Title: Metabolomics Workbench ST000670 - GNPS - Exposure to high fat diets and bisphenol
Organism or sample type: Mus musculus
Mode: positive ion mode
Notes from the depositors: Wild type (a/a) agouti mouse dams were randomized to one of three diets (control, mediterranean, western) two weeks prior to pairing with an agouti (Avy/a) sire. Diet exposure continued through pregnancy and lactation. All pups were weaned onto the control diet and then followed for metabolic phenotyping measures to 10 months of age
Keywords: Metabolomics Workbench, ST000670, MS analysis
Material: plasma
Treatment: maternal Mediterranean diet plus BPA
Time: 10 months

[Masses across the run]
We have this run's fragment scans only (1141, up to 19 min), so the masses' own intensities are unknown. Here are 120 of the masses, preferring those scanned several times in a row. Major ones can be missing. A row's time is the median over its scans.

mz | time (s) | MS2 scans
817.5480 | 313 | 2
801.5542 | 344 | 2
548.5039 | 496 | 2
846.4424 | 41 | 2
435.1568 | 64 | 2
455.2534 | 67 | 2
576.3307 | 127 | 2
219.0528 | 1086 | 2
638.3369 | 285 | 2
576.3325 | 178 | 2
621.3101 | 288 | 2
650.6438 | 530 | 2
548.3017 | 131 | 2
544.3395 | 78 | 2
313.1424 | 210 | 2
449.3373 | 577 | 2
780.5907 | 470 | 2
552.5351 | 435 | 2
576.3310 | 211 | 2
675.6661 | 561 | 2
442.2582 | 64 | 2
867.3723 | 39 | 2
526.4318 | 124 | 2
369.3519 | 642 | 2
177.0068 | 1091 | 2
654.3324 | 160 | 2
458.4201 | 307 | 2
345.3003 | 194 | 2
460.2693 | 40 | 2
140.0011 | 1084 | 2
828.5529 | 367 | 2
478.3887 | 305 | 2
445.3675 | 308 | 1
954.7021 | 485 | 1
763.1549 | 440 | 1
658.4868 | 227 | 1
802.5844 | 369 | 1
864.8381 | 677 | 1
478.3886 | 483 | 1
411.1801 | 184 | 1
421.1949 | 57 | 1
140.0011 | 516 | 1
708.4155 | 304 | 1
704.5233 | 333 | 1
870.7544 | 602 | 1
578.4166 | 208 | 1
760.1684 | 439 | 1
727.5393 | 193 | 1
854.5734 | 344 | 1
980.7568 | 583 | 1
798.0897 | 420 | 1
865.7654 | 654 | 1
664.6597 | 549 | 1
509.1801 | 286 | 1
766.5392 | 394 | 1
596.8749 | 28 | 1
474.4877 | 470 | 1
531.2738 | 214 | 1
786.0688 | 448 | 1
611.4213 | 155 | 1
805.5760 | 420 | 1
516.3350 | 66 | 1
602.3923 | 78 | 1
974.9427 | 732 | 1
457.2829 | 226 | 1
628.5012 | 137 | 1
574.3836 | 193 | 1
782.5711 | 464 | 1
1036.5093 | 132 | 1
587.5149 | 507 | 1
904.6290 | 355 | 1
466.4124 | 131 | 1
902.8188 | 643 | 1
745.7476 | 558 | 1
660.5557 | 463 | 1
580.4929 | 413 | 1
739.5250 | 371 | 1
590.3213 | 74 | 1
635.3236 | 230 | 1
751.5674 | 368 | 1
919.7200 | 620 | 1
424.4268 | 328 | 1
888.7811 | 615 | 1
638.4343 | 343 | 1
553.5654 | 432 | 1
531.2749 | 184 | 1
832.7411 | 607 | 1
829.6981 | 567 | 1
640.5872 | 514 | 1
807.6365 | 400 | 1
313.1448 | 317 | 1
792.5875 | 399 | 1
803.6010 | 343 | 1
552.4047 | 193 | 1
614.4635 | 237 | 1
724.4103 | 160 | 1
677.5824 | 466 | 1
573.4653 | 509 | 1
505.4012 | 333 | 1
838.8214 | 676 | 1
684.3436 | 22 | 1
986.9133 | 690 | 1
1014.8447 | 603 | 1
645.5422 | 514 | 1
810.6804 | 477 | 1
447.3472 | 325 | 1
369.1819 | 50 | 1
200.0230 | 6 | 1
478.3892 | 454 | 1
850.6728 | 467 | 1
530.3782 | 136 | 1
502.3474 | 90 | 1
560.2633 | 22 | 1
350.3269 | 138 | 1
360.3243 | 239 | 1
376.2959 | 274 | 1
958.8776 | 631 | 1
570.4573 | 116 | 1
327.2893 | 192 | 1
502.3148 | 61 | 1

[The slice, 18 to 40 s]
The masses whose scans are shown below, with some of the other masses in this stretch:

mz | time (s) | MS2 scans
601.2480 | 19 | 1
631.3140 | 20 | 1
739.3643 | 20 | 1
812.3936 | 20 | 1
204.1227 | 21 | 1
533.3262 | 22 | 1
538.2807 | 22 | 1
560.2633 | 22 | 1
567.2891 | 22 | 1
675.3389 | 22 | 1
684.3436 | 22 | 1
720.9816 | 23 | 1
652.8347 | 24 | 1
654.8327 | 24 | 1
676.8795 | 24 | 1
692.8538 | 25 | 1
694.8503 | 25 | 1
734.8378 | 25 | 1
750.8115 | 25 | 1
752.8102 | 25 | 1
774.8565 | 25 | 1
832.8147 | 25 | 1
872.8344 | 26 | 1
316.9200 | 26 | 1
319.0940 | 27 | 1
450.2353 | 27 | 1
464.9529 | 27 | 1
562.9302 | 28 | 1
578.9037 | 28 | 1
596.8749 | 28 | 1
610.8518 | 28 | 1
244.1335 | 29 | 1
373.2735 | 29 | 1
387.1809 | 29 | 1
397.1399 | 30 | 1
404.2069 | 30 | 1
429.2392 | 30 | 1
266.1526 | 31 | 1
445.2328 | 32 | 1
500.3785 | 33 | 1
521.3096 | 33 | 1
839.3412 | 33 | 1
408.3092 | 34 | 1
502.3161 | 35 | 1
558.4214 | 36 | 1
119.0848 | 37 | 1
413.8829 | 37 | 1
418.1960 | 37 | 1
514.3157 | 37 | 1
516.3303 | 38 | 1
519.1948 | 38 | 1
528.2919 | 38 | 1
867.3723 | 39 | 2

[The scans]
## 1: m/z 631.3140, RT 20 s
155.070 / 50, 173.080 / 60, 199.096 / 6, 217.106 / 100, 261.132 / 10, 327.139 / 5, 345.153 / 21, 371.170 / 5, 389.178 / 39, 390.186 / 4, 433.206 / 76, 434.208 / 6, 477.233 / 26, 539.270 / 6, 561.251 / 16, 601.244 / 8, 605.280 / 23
Ranked ion formulas (unconfirmed): C34H47O11+ 0.14.

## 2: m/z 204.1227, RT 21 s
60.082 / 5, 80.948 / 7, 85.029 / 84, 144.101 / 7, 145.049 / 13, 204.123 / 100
[M+H]+, C9H17NO4, CC(=O)OC(CC(=O)[O-])C[N+](C)(C)C, Acetylcarnitine [level 2] Lipid shorthand: CAR 2:0. Class: Fatty Acyls.
Assigned peaks: m/z 204.123 precursor; m/z 145.049 C6H9O4+ (C3H9N lost); m/z 144.101 C7H14NO2+ (C2H4O2 lost); m/z 85.029 C4H5O2+ acylcarnitine marker

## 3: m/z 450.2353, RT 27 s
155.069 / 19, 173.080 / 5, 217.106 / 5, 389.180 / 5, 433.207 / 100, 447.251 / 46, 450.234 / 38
[M+NH4]+ of C20H32O10, probably 1,4,7,14,17,20-hexaoxacyclohexacosane-8,13,21,26-tetrone, O=C1CCCCC(=O)OCCOCCOC(=O)CCCCC(=O)OCCOCCO1. (p = 0.72). Likely class: Carboxylic acids and derivatives.
Assigned peaks: m/z 450.234 precursor; m/z 433.207 C20H33O10+ (NH3 lost); m/z 389.180 C18H29O9+ (C2H7NO lost); m/z 217.106 C10H17O5+; m/z 173.080 C8H13O4+
Ranked candidates for C20H32O10 [M+NH4]+: 1,4,7,14,17,20-hexaoxacyclohexacosane-8,13,21,26-tetrone, O=C1CCCCC(=O)OCCOCCOC(=O)CCCCC(=O)OCCOCCO1, p=72%; not listed, p=28%

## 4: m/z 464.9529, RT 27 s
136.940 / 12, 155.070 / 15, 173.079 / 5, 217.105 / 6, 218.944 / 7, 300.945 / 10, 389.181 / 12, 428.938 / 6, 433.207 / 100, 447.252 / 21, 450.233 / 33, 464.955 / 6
Reads as inorganic or metal-containing ion. A better scan would help confirm this. (p = 0.68)

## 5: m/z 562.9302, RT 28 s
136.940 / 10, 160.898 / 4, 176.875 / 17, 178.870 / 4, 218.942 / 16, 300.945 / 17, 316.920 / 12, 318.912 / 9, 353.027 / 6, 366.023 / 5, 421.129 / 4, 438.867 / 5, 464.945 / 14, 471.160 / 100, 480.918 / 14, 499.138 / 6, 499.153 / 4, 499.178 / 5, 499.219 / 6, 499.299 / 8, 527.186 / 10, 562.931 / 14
Reads as inorganic or metal-containing ion. A better scan would help confirm this. (p = 0.74)

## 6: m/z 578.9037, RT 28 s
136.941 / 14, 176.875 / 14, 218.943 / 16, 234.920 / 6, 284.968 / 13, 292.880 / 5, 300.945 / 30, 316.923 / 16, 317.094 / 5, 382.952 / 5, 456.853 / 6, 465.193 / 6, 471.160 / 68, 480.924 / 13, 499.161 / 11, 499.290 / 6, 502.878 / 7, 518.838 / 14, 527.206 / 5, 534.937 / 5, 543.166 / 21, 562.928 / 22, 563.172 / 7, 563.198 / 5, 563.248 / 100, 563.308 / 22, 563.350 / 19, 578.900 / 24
Reads as inorganic or metal-containing ion. A better scan would help confirm this. (p = 0.77)

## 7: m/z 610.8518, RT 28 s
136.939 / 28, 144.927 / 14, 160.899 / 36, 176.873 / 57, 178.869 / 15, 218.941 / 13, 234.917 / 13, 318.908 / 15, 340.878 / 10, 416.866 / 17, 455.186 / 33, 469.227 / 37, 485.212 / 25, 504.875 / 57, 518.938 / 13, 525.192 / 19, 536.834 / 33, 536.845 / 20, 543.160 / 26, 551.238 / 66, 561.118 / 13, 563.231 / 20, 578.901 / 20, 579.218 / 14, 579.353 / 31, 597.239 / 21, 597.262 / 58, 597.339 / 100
Reads as inorganic or metal-containing ion. A better scan would help confirm this. (p = 0.58)

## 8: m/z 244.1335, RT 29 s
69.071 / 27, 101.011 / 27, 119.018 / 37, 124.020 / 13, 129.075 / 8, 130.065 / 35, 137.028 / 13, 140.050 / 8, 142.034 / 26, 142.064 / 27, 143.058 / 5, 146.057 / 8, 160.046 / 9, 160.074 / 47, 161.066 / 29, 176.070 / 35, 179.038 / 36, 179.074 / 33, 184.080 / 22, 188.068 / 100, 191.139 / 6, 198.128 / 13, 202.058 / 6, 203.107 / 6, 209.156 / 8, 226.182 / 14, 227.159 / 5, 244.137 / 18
Ion C15H18NO2+, likely [M+H]+ of C15H17NO2; structure open. Much of the strong signal is not assigned to this ion.

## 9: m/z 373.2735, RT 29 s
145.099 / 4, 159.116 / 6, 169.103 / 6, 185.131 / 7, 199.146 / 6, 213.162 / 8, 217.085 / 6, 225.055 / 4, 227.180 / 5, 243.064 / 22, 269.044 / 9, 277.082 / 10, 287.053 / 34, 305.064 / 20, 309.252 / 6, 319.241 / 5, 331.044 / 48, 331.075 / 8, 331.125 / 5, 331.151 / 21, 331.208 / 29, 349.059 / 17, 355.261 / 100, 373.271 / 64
Ion C24H37O3+, likely [M+H]+ of C24H36O3; structure open.

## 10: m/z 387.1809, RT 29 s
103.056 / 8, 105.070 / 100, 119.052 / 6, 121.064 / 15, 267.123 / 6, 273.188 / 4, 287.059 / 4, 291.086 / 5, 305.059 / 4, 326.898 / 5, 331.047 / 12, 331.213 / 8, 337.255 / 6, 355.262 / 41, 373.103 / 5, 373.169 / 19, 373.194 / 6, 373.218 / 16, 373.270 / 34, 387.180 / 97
Ion formula probably C22H27O6+.

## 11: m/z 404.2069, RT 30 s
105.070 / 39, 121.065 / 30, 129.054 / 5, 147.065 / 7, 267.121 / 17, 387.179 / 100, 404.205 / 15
Ion C22H30NO6+, likely [M+NH4]+ of C22H26O6; structure open. (p = 0.99).
Assigned peaks: m/z 404.205 precursor; m/z 387.179 C22H27O6+ (NH3 lost); m/z 267.121 C14H19O5+; m/z 147.065 C6H11O4+; m/z 129.054 C6H9O3+; m/z 121.065 C8H9O+; m/z 105.070 C8H9+
Ranked candidates for C22H26O6 [M+NH4]+: Cc1ccc(C2OC3COC(c4ccc(C)cc4)OC3C(C(O)CO)O2)cc1, p=47%; Cc1cccc(C2OC3COC(c4cccc(C)c4)OC3C(C(O)CO)O2)c1, p=6%; Cc1ccccc1C1OC2COC(c3ccccc3C)OC2C(C(O)CO)O1, p=5%; Cc1ccc(C2OCC(C3OC(c4ccc(C)cc4)OC3C(O)CO)O2)cc1, p=4%; not listed, p=38%

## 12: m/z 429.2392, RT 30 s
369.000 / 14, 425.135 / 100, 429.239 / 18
Ion formula probably C24H38KO4+. This ion alone may not settle the call. Much of the strong signal is not assigned to this ion.

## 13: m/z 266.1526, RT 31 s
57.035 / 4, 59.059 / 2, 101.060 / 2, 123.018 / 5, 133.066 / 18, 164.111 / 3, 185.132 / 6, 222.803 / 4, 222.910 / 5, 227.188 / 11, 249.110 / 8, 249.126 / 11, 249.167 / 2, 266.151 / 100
Precursor loses NH3 to 249.126. By mass alone: 101.060 C5H9O2+.

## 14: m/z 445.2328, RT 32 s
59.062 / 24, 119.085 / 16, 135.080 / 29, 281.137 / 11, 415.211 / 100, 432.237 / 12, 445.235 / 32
Ion formula C24H33N2O6+; adduct and structure open. This ion alone may not settle the call.

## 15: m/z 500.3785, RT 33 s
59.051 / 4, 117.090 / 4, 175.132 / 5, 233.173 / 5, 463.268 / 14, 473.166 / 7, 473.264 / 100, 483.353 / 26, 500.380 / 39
Ion formula probably C24H54NO9+. Much of the strong signal is not assigned to this ion.

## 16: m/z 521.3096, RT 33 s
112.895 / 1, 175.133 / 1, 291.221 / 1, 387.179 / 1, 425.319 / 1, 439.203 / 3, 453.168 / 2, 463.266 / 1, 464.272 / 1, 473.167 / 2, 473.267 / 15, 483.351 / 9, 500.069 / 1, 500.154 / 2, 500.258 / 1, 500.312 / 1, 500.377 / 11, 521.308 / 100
Ion formula probably C24H50KO9+. This ion alone may not settle the call.

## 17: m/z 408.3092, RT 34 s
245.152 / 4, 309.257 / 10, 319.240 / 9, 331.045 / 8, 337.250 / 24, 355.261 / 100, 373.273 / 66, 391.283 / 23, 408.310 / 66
Tentatively 7alpha-hydroxy-3-oxo-5beta-cholan-24-oate, CC(CCC(=O)O)C1CCC2C3C(O)CC4CC(=O)CCC4(C)C3CCC12C or a related isomer (C24H38O4, [M+NH4]+). (p = 0.65). Likely class: Steroids and steroid derivatives.
Assigned peaks: m/z 408.310 precursor; m/z 391.283 C24H39O4+ (NH3 lost); m/z 373.273 C24H37O3+ (H2O + NH3 lost); m/z 355.261 C24H35O2+ (2 H2O + NH3 lost); m/z 319.240 C24H31+; m/z 309.257 C23H33+

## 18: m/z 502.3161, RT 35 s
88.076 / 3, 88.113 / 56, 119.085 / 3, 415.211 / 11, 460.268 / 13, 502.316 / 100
Precursor loses C3H6 to 460.268. Ranked ion formulas (unconfirmed): C29H44NO6+ 0.60. Under C29H44NO6+: assigned product ions: 460.268 C26H38NO6+, 415.211 C24H31O6+, 119.085 C9H11+.

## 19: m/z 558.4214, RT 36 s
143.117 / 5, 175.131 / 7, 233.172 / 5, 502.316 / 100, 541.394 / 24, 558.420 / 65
Ion formula probably C27H60NO10+. Much of the strong signal is not assigned to this ion.

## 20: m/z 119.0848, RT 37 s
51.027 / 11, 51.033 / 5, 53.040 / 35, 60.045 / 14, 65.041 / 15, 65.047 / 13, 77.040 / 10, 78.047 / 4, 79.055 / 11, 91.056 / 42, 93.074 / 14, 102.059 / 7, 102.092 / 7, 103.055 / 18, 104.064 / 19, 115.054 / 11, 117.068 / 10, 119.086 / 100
Ion formula probably C9H11+. Possibly formed in the source. Much of the strong signal is not assigned to this ion.

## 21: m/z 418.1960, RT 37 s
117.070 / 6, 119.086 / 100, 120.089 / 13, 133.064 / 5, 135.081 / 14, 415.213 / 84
By mass alone: 135.081 C9H11O+, 119.086 C9H11+, 117.070 C9H9+.

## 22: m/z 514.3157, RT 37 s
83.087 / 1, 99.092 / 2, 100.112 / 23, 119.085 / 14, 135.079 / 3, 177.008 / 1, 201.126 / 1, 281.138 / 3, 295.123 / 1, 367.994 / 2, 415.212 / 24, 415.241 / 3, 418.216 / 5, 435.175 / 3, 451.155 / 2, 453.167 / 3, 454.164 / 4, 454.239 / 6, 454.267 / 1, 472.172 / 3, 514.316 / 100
By mass alone: 119.085 C9H11+, 100.112 C6H14N+, 99.092 C5H11N2+.

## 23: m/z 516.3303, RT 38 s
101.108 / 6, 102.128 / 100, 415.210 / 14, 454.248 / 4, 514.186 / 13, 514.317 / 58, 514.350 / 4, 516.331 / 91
By mass alone: 102.128 C6H16N+, 101.108 C5H13N2+.

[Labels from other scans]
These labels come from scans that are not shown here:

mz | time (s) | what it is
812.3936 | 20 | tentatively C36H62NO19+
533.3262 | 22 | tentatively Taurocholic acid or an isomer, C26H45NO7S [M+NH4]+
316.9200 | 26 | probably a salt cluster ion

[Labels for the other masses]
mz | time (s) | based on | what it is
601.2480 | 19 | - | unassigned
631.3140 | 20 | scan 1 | unassigned
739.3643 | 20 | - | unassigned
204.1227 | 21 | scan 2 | putatively Acetylcarnitine, C9H17NO4 [M+H]+
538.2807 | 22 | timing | probably [M+Na]+ of the molecule that gives 533.3262 (tentatively Taurocholic acid or an isomer)
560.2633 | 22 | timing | probably [M+2Na-H]+ of the molecule that gives 533.3262 (tentatively Taurocholic acid or an isomer)
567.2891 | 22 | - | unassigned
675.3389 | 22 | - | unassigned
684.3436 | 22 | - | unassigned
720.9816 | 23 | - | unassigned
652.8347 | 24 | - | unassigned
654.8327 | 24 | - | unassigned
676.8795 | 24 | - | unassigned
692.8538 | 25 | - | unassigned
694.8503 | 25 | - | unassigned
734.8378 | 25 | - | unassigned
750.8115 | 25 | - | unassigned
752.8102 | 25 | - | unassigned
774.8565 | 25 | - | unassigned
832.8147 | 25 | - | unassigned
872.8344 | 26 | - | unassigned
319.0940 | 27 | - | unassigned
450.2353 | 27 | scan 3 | likely 1,4,7,14,17,20-hexaoxacyclohexacosane-8,13,21,26-tetrone, C20H32O10 [M+NH4]+, usually a lab contaminant
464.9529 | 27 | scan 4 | probably an inorganic or metal-containing ion
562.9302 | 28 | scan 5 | probably an inorganic or metal-containing ion
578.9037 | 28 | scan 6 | probably an inorganic or metal-containing ion
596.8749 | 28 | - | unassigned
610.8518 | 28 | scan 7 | probably an inorganic or metal-containing ion
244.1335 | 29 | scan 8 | probably C15H17NO2 [M+H]+ (the spectrum may be mixed)
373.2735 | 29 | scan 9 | probably C24H36O3 [M+H]+
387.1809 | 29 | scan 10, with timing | probably [M+H]+ of the molecule that gives 404.2069 (C22H26O6)
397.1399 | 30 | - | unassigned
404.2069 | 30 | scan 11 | probably C22H26O6 [M+NH4]+
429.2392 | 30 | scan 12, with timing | probably [M+K]+ of the molecule that gives 408.3092 (tentatively 7alpha-hydroxy-3-oxo-5beta-cholan-24-oate or an isomer)
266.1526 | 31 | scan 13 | unassigned
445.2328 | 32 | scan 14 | probably C24H33N2O6+
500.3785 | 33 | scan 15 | tentatively C24H54NO9+ (the spectrum may be mixed)
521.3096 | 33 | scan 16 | tentatively C24H50KO9+
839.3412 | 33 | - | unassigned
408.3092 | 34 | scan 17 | tentatively 7alpha-hydroxy-3-oxo-5beta-cholan-24-oate or an isomer, C24H38O4 [M+NH4]+
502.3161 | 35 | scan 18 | unassigned
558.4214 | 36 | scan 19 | tentatively C27H60NO10+ (the spectrum may be mixed)
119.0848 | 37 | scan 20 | tentatively C9H11+ (the spectrum may be mixed)
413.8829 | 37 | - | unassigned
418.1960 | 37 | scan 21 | unassigned
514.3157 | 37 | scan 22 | unassigned
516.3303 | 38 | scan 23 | unassigned
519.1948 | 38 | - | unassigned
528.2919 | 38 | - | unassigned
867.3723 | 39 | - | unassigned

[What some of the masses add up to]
- At 22 s, 3 masses probably come from one molecule, tentatively Taurocholic acid or an isomer (C26H45NO7S): 533.3262 [M+NH4]+, 538.2807 [M+Na]+ and 560.2633 [M+2Na-H]+.
- At 30 s, 2 masses probably come from one molecule, C22H26O6: 404.2069 [M+NH4]+ and 387.1809 [M+H]+.
- At 34 s, 2 masses probably come from one molecule, tentatively 7alpha-hydroxy-3-oxo-5beta-cholan-24-oate or an isomer (C24H38O4): 408.3092 [M+NH4]+ and 429.2392 [M+K]+.